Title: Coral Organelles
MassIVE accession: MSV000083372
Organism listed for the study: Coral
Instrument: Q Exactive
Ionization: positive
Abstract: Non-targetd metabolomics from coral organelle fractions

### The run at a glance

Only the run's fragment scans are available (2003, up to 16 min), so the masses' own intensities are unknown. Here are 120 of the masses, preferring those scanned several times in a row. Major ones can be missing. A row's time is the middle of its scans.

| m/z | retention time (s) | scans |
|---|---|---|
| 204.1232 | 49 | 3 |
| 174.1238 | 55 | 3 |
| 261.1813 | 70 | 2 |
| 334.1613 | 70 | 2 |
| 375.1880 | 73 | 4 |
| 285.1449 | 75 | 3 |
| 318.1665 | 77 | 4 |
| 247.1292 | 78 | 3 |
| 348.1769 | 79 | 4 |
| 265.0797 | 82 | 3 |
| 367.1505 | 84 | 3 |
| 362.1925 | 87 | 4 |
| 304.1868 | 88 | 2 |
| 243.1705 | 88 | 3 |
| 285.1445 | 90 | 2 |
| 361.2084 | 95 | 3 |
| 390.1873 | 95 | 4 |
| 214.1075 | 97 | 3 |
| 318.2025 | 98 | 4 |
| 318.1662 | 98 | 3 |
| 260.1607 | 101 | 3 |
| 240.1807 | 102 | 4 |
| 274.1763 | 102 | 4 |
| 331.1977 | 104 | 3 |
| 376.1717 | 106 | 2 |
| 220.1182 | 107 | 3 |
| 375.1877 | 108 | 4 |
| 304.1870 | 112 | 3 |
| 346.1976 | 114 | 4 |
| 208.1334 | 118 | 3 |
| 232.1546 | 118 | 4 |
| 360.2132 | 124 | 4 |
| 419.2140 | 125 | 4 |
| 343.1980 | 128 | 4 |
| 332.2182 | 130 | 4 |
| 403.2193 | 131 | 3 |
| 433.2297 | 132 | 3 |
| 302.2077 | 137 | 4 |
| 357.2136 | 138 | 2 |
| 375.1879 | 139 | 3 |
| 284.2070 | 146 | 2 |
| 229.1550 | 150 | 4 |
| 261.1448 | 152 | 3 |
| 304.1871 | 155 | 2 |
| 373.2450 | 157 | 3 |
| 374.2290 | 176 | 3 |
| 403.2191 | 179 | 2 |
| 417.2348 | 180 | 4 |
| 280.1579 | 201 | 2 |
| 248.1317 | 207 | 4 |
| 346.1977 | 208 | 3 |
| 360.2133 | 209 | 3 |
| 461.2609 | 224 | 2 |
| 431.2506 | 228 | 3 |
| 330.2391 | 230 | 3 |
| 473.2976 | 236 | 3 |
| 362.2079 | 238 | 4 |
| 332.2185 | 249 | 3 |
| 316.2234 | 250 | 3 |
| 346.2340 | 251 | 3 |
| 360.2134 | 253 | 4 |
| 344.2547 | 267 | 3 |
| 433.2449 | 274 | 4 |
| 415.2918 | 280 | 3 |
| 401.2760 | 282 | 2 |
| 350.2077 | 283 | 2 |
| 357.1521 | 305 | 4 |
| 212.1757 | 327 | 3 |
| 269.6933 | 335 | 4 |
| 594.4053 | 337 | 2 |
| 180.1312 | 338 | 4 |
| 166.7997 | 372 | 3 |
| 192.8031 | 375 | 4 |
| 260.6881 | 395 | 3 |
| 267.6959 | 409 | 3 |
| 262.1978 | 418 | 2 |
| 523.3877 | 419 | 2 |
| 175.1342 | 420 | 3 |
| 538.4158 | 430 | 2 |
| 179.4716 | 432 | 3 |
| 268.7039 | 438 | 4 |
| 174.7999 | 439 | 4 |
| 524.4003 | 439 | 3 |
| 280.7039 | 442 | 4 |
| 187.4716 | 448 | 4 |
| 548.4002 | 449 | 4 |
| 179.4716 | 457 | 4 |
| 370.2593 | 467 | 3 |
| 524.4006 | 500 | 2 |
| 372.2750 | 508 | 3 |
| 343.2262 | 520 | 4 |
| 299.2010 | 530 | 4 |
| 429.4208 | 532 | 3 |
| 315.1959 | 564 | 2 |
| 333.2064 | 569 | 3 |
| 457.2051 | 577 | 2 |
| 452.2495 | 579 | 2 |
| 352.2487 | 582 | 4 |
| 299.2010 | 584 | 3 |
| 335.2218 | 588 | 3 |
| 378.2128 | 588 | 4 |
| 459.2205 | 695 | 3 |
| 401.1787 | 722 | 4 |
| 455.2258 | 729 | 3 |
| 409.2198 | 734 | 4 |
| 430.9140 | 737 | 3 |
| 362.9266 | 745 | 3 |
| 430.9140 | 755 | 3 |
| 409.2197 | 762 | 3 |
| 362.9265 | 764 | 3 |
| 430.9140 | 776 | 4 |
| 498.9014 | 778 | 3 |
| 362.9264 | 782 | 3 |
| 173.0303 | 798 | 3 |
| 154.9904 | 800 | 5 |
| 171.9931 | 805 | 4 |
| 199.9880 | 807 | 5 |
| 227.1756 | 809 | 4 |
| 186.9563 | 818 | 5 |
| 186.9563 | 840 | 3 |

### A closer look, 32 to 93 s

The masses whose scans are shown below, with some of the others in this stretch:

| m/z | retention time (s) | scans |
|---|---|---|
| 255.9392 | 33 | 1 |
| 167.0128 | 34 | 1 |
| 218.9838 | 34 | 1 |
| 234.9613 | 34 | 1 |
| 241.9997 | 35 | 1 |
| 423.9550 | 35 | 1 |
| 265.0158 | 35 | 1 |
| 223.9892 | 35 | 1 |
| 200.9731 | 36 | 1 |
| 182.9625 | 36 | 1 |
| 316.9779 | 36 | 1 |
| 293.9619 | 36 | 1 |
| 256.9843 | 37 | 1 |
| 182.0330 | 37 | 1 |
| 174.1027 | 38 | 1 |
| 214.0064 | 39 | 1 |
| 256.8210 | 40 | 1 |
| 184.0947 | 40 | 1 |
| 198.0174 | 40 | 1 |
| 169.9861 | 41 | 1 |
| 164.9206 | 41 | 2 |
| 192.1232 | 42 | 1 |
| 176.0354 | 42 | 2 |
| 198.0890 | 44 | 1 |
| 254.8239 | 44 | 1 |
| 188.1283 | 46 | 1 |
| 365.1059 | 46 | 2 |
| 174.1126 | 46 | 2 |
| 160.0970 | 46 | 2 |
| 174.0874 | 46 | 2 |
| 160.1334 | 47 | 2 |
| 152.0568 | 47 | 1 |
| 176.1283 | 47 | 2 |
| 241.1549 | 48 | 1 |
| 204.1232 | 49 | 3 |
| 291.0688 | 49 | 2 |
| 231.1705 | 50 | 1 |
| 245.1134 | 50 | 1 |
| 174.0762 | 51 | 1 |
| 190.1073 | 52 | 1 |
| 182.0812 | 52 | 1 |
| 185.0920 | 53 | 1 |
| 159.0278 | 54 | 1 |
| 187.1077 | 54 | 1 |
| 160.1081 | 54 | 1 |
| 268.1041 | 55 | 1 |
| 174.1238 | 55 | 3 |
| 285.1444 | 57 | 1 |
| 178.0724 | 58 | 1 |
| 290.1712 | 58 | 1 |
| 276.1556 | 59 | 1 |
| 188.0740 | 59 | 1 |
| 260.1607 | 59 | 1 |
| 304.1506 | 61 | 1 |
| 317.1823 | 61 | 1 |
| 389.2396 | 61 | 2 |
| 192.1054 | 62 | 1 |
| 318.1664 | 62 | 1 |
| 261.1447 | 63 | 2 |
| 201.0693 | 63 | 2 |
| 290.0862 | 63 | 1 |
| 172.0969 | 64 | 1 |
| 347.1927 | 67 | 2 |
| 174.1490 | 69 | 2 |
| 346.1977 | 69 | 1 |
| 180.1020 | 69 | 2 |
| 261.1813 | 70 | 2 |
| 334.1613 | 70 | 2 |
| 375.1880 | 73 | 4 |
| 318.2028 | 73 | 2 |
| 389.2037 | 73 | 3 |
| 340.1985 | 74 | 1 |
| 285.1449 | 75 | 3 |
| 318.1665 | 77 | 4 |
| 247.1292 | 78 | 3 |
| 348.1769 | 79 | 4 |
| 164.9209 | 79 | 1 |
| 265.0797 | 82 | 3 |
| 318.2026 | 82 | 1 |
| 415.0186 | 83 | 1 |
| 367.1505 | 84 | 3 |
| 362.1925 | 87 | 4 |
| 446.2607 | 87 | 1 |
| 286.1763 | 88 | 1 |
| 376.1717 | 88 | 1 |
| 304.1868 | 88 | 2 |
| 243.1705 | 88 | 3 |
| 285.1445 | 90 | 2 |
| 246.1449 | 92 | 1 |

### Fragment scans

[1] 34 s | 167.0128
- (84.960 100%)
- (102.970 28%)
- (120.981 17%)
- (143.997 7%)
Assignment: Reads as inorganic or metal-containing ion.

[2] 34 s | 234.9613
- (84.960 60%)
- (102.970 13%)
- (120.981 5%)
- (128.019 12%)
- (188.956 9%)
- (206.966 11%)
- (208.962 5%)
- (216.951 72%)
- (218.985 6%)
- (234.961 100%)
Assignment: Reads as inorganic or metal-containing ion.

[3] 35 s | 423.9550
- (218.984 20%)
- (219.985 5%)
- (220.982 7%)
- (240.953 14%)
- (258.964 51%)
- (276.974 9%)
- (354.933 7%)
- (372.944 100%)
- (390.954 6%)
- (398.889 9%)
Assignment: Reads as inorganic or metal-containing ion.

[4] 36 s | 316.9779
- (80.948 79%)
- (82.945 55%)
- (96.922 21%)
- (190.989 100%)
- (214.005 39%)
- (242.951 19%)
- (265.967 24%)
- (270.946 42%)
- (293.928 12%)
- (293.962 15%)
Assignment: Reads as inorganic or metal-containing ion.

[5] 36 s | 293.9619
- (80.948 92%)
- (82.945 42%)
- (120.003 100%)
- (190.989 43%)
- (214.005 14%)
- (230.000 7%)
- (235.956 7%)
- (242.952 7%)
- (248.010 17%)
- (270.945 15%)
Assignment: Reads as inorganic or metal-containing ion.

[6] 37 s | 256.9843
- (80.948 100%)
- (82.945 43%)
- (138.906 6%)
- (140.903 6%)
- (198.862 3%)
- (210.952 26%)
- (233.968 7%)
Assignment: Reads as inorganic or metal-containing ion.

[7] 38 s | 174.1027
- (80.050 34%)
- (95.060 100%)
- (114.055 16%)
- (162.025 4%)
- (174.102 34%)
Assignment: Small ions: 95.060 C5H7N2+, 80.050 C5H6N+. Candidate ion formulas, none certain: C10H12N3+, score 0.55. The first would be C10H11N3 as [M+H]+. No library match.

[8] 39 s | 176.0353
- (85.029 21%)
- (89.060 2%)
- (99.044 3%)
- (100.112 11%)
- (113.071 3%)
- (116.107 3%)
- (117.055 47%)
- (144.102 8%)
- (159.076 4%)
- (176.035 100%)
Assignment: Tentative composition C4H11NNaO3S+.

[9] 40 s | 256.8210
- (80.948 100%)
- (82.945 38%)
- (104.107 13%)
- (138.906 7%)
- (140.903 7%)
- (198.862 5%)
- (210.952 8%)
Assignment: Reads as inorganic or metal-containing ion.

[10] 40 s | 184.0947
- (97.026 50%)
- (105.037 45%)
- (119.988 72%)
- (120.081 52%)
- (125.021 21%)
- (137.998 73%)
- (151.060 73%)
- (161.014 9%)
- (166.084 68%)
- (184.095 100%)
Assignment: Neutral losses: H2O to 166.084, C3H9N to 125.021. Tentative composition C7H15NNaO3+. The call may need more than this one scan.

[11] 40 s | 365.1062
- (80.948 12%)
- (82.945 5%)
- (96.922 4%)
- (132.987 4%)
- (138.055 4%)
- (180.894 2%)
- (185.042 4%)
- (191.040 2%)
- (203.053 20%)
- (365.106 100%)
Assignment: Neutral losses: C6H10O5 to 203.053, C6H12O6 to 185.042. Likely formula C12H22O11 ([M+Na]+, ion C12H22NaO11+).

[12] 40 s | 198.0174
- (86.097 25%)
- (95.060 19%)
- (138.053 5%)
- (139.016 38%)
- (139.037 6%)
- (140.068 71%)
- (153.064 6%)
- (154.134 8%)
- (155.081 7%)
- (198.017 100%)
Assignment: No confident formula. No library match.

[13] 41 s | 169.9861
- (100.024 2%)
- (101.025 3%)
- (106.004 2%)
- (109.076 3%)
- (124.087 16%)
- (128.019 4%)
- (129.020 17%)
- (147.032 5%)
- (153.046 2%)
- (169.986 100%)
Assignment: No confident formula. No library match.

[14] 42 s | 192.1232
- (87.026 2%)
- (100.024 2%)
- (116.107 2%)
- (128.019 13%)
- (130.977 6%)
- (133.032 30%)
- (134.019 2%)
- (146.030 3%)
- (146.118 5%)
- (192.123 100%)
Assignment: Neutral losses: CH2O2 to 146.118. Composition C8H18NO4+; not identified further. This ion alone may not settle the call.

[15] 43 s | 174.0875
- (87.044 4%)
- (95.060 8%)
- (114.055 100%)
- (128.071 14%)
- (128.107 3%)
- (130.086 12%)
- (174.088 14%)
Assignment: Likely formula C6H11N3O3 ([M+H]+, ion C6H12N3O3+).
Ranked candidates for C6H11N3O3 [M+H]+:
0.34 2-oxoarginine, N=C(N)NCCCC(=O)C(=O)O
0.66 not listed

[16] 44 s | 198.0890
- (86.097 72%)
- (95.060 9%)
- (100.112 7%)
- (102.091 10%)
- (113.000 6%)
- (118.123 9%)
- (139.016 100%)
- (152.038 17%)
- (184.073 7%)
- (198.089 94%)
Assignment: Neutral losses: C3H9N to 139.016. Likely formula C6H17NO4P ([M]+, ion C6H17NO4P+).

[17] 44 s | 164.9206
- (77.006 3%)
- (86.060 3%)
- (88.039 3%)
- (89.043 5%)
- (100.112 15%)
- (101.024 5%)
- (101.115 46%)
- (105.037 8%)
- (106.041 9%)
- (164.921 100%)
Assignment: No confident formula. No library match.

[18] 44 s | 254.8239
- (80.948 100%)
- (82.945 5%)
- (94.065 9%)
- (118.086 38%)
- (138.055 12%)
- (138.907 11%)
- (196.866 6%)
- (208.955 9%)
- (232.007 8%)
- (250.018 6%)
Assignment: Reads as inorganic or metal-containing ion.

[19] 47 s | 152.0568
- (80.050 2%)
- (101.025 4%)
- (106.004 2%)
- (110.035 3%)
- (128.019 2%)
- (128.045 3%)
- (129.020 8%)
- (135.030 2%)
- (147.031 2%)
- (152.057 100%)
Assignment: Neutral losses: NH3 to 135.030. Composition C5H6N5O+; not identified further.

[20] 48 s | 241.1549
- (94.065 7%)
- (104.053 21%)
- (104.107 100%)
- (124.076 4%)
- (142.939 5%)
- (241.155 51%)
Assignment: Small ions: 104.107 C5H14NO+, 94.065 C6H8N+. Commonly read as 104.107 (choline), though other structures fit. Candidate ion formulas, none certain: C12H21N2O3+, score 0.46. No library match.

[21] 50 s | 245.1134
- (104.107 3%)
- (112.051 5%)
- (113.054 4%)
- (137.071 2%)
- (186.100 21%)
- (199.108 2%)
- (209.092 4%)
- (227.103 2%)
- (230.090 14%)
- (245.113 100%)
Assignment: Neutral losses: 2 H2O to 209.092. [M+H]+ of C10H16N2O5, probably Palythine, COC1=C(NCC(=O)O)CC(O)(CO)CC1=N.
Ranked candidates for C10H16N2O5 [M+H]+:
0.77 Palythine, COC1=C(NCC(=O)O)CC(O)(CO)CC1=N
0.23 not listed

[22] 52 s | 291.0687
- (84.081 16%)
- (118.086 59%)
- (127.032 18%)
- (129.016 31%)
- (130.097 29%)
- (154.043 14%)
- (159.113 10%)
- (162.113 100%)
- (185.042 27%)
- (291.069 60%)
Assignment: Neutral losses: C6H10O5 to 129.016. Small ions: 84.081 C5H10N+. Commonly read as 84.081 (lysine or pipecolate immonium), though other structures fit. No confident formula. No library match.

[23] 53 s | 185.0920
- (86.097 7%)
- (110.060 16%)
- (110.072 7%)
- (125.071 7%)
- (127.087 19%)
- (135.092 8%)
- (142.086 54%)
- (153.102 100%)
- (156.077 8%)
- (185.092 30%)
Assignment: Neutral losses: HNCO to 142.086, C2H5NO2 to 110.060. Composition C8H13N2O3+; not identified further.

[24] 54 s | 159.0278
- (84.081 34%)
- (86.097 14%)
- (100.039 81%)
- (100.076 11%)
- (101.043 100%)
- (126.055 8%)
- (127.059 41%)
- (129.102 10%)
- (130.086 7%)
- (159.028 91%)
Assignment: No confident formula. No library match.

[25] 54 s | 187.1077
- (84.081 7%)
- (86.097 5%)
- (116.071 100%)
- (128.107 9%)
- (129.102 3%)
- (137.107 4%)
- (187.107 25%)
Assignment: Tentatively Alanyl-proline, CC(N)C(=O)N1CCCC1C(=O)O or a related isomer (C8H14N2O3, [M+H]+).

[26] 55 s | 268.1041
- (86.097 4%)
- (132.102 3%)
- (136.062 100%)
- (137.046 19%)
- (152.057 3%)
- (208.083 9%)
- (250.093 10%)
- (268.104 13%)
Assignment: Neutral losses: H2O to 250.093, C5H8O4 to 136.062. [M+H]+ of C10H13N5O4, probably Adenosine, Nc1ncnc2c1ncn2C1OC(CO)C(O)C1O.
Ranked candidates for C10H13N5O4 [M+H]+:
0.90 Adenosine, Nc1ncnc2c1ncn2C1OC(CO)C(O)C1O
0.10 not listed

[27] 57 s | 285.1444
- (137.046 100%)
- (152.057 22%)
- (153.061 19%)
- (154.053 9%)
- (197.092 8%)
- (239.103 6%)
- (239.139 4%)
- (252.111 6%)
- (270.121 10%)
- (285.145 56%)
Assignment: Tentative composition C13H21N2O5+. This scan alone may not settle the call.

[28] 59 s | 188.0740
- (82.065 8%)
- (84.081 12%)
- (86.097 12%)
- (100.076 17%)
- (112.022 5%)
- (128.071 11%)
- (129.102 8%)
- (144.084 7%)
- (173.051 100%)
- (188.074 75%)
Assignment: Tentative composition C8H14NO2S+.

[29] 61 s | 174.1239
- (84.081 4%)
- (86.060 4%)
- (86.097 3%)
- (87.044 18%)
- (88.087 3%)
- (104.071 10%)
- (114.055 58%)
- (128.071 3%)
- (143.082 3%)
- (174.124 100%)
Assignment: Likely formula C7H15N3O2 ([M+H]+, ion C7H16N3O2+).

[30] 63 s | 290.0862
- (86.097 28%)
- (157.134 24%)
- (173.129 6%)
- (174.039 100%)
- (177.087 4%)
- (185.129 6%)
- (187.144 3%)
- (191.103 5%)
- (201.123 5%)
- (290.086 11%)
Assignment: Likely formula C10H13N5O4 ([M+Na]+, ion C10H13N5NaO4+). This scan alone may not settle the call.
Ranked candidates for C10H13N5O4 [M+Na]+:
0.32 2'-Deoxyguanosine, N=c1nc(O)c2ncn(C3CC(O)C(CO)O3)c2[nH]1
0.05 Nc1nc(=O)c2ncn(C3OC(CO)CC3O)c2[nH]1
0.63 not listed

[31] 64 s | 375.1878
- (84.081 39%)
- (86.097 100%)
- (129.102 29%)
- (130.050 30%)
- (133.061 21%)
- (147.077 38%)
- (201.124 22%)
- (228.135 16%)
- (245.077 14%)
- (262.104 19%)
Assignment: Tentatively Ile-Asp-Gln, CCC(C)C(N)C(=O)NC(CC(=O)O)C(=O)NC(CCC(N)=O)C(=O)O or a related isomer (C15H26N4O7, [M+H]+).

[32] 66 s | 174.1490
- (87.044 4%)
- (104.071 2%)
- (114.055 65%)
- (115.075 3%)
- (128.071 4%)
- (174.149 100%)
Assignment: Tentative composition C9H20NO2+.

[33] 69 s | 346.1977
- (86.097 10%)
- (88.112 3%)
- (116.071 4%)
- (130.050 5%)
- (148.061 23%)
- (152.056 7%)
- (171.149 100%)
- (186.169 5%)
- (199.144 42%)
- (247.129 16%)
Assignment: Tentatively Val-Val-Glu, CC(C)C(N)C(=O)NC(C(=O)NC(CCC(=O)O)C(=O)O)C(C)C or a related isomer (C15H27N3O6, [M+H]+).

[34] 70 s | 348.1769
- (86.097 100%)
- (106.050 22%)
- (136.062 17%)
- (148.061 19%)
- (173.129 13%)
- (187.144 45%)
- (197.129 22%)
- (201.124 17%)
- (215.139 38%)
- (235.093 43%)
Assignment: Tentatively Glu-Leu-Ser, CC(C)CC(NC(=O)C(N)CCC(=O)O)C(=O)NC(CO)C(=O)O or a related isomer (C14H25N3O7, [M+H]+).
Ranked candidates for C14H25N3O7 [M+H]+:
0.04 Glu-Leu-Ser, CC(C)CC(NC(=O)C(N)CCC(=O)O)C(=O)NC(CO)C(=O)O
0.04 Leu-Glu-Ser, CC(C)CC(N)C(=O)NC(CCC(=O)O)C(=O)NC(CO)C(=O)O
0.04 Ile-Glu-Ser, CCC(C)C(N)C(=O)NC(CCC(=O)O)C(=O)NC(CO)C(=O)O
0.88 not listed

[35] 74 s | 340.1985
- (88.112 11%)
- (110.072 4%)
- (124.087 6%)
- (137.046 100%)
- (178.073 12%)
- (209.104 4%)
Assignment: Small ions: 137.046 C5H5N4O+, 124.087 C6H10N3+, 88.112 C5H14N+. No confident formula. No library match.

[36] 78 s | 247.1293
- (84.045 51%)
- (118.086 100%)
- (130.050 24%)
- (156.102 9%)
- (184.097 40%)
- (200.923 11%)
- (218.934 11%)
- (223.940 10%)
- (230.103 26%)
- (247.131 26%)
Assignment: Neutral losses: NH3 to 230.103, C5H7NO3 to 118.086. [M+H]+ of C10H18N2O5, probably gamma-glutamylvaline, CC(C)C(NC(=O)CCC(N)C(=O)O)C(=O)O. Class: Carboxylic acids and derivatives.
Ranked candidates for C10H18N2O5 [M+H]+:
0.71 gamma-glutamylvaline, CC(C)C(NC(=O)CCC(N)C(=O)O)C(=O)O
0.08 2-amino-5-[[(1S)-1-carboxybutyl]amino]-5-oxopentanoic acid, CCCC(NC(=O)CCC(N)C(=O)O)C(=O)O
0.21 not listed

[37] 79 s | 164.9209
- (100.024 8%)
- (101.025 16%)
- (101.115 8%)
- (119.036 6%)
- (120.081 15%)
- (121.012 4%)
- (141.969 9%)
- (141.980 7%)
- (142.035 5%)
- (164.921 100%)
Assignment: No confident formula. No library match.

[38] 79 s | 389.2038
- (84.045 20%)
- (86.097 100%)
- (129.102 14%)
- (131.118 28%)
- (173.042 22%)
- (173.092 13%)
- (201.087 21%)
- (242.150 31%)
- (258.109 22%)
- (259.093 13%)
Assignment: Likely formula C16H28N4O7 ([M+H]+, ion C16H29N4O7+).
Ranked candidates for C16H28N4O7 [M+H]+:
0.17 Ile-Gln-Glu, CCC(C)C(N)C(=O)NC(CCC(N)=O)C(=O)NC(CCC(=O)O)C(=O)O
0.11 Leu-Gln-Glu, CC(C)CC(N)C(=O)NC(CCC(N)=O)C(=O)NC(CCC(=O)O)C(=O)O
0.72 not listed

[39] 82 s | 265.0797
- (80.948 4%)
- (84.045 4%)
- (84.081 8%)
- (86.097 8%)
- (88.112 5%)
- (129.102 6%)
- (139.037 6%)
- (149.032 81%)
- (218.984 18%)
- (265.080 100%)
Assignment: [M+Na]+ of C10H14N2O5; best candidate, uncertain: Thymidine, Cc1cn(C2CC(O)C(CO)O2)c(=O)[nH]c1=O.
Ranked candidates for C10H14N2O5 [M+Na]+:
0.52 Thymidine, Cc1cn(C2CC(O)C(CO)O2)c(=O)[nH]c1=O
0.04 Cc1cn(C2OCC(O)C2CO)c(=O)nc1O
0.44 not listed

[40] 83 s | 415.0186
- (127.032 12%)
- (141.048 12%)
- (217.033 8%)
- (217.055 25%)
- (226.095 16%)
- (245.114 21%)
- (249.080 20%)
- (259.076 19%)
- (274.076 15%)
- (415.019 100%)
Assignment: No confident formula. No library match.

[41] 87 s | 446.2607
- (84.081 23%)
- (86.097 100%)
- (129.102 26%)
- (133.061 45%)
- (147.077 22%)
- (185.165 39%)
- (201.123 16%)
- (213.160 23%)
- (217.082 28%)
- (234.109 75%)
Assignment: Likely formula C19H35N5O7 ([M+H]+, ion C19H36N5O7+). This scan alone may not settle the call.

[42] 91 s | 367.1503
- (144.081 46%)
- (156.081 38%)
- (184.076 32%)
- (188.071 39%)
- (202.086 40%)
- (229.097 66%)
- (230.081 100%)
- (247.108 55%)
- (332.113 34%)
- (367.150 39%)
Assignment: Neutral losses: H2O + NH3 to 332.113. Small ions: 156.081 C11H10N+, 144.081 C10H10N+. Candidate ion formulas, none certain: C17H23N2O7+, score 0.92. The first would be C17H22N2O7 as [M+H]+. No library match.

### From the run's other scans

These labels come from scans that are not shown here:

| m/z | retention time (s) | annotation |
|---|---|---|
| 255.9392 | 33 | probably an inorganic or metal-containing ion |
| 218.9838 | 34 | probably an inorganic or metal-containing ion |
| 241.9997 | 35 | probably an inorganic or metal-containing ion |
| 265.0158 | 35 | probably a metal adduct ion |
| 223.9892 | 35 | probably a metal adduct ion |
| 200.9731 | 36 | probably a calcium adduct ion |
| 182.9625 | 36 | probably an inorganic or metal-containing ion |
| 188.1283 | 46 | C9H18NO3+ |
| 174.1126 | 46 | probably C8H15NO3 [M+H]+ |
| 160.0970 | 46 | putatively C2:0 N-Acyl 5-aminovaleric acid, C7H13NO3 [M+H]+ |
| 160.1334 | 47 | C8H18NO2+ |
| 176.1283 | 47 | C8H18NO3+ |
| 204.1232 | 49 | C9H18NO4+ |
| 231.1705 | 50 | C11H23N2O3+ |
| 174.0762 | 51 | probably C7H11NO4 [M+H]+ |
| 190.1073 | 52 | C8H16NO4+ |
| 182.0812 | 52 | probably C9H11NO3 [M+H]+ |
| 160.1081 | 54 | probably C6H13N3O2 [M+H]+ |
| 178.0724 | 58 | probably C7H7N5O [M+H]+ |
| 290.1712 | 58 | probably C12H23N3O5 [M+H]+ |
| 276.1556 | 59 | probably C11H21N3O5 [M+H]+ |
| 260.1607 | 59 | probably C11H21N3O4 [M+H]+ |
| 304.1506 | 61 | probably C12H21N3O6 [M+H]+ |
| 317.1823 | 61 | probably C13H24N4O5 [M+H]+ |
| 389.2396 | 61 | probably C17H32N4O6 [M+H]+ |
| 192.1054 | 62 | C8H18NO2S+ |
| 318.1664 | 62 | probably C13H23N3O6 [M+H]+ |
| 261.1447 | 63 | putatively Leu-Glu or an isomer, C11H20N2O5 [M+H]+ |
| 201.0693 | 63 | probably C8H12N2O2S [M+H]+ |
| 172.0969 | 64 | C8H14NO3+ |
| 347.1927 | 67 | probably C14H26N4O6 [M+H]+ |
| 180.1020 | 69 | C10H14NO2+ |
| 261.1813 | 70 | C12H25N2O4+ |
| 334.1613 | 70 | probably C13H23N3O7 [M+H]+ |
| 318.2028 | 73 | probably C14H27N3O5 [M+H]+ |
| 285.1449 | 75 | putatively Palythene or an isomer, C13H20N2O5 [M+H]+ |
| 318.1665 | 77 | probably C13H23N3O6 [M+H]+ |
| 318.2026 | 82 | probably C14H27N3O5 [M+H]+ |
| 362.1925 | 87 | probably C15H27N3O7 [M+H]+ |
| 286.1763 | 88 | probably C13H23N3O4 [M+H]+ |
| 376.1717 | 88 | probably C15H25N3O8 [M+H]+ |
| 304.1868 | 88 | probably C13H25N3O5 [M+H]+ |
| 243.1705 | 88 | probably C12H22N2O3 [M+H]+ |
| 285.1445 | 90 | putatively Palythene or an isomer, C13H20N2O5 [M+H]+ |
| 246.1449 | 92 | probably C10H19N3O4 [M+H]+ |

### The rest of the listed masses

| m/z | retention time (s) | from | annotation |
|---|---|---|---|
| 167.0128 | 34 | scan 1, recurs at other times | probably an inorganic or metal-containing ion (perhaps background, or a peak's tail) |
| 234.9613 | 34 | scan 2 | probably an inorganic or metal-containing ion |
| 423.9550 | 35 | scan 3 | probably an inorganic or metal-containing ion |
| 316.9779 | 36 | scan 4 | probably an inorganic or metal-containing ion |
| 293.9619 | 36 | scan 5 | probably an inorganic or metal-containing ion |
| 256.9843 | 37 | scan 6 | probably an inorganic or metal-containing ion |
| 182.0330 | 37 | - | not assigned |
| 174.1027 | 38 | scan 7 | not assigned |
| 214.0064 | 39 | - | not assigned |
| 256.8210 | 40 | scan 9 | probably an inorganic or metal-containing ion |
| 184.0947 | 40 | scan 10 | tentatively C7H15NNaO3+ |
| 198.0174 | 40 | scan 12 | not assigned |
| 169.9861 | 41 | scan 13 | not assigned |
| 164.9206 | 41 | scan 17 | not assigned |
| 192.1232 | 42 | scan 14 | probably C8H18NO4+ |
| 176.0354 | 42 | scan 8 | tentatively C4H11NNaO3S+ |
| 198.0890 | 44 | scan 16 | probably C6H17NO4P [M]+ |
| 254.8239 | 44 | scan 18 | probably an inorganic or metal-containing ion |
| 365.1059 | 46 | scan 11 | probably C12H22O11 [M+Na]+ |
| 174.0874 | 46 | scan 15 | probably C6H11N3O3 [M+H]+ |
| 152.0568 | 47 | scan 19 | probably C5H6N5O+ |
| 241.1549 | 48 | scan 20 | not assigned |
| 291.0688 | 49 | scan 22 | not assigned |
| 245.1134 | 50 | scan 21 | likely Palythine, C10H16N2O5 [M+H]+ |
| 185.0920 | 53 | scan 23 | probably C8H13N2O3+ |
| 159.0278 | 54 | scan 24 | not assigned |
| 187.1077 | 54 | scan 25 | tentatively Alanyl-proline or an isomer, C8H14N2O3 [M+H]+ |
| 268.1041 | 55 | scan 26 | likely Adenosine, C10H13N5O4 [M+H]+ |
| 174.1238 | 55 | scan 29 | probably C7H15N3O2 [M+H]+ |
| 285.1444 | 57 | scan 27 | tentatively C13H21N2O5+ |
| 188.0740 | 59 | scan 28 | tentatively C8H14NO2S+ |
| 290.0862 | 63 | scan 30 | probably C10H13N5O4 [M+Na]+ |
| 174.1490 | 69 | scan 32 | tentatively C9H20NO2+ |
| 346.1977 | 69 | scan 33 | tentatively Val-Val-Glu or an isomer, C15H27N3O6 [M+H]+ |
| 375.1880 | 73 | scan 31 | tentatively Ile-Asp-Gln or an isomer, C15H26N4O7 [M+H]+ |
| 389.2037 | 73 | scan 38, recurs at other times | probably C16H28N4O7 [M+H]+ (perhaps background, or a peak's tail) |
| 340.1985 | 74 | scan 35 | not assigned |
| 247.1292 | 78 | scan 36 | likely gamma-glutamylvaline, C10H18N2O5 [M+H]+ |
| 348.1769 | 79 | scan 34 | tentatively Glu-Leu-Ser or an isomer, C14H25N3O7 [M+H]+ |
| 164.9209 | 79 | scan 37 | not assigned |
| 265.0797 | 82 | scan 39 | tentatively Thymidine, C10H14N2O5 [M+Na]+ |
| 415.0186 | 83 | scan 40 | not assigned |
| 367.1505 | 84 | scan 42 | not assigned |
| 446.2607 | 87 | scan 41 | probably C19H35N5O7 [M+H]+ |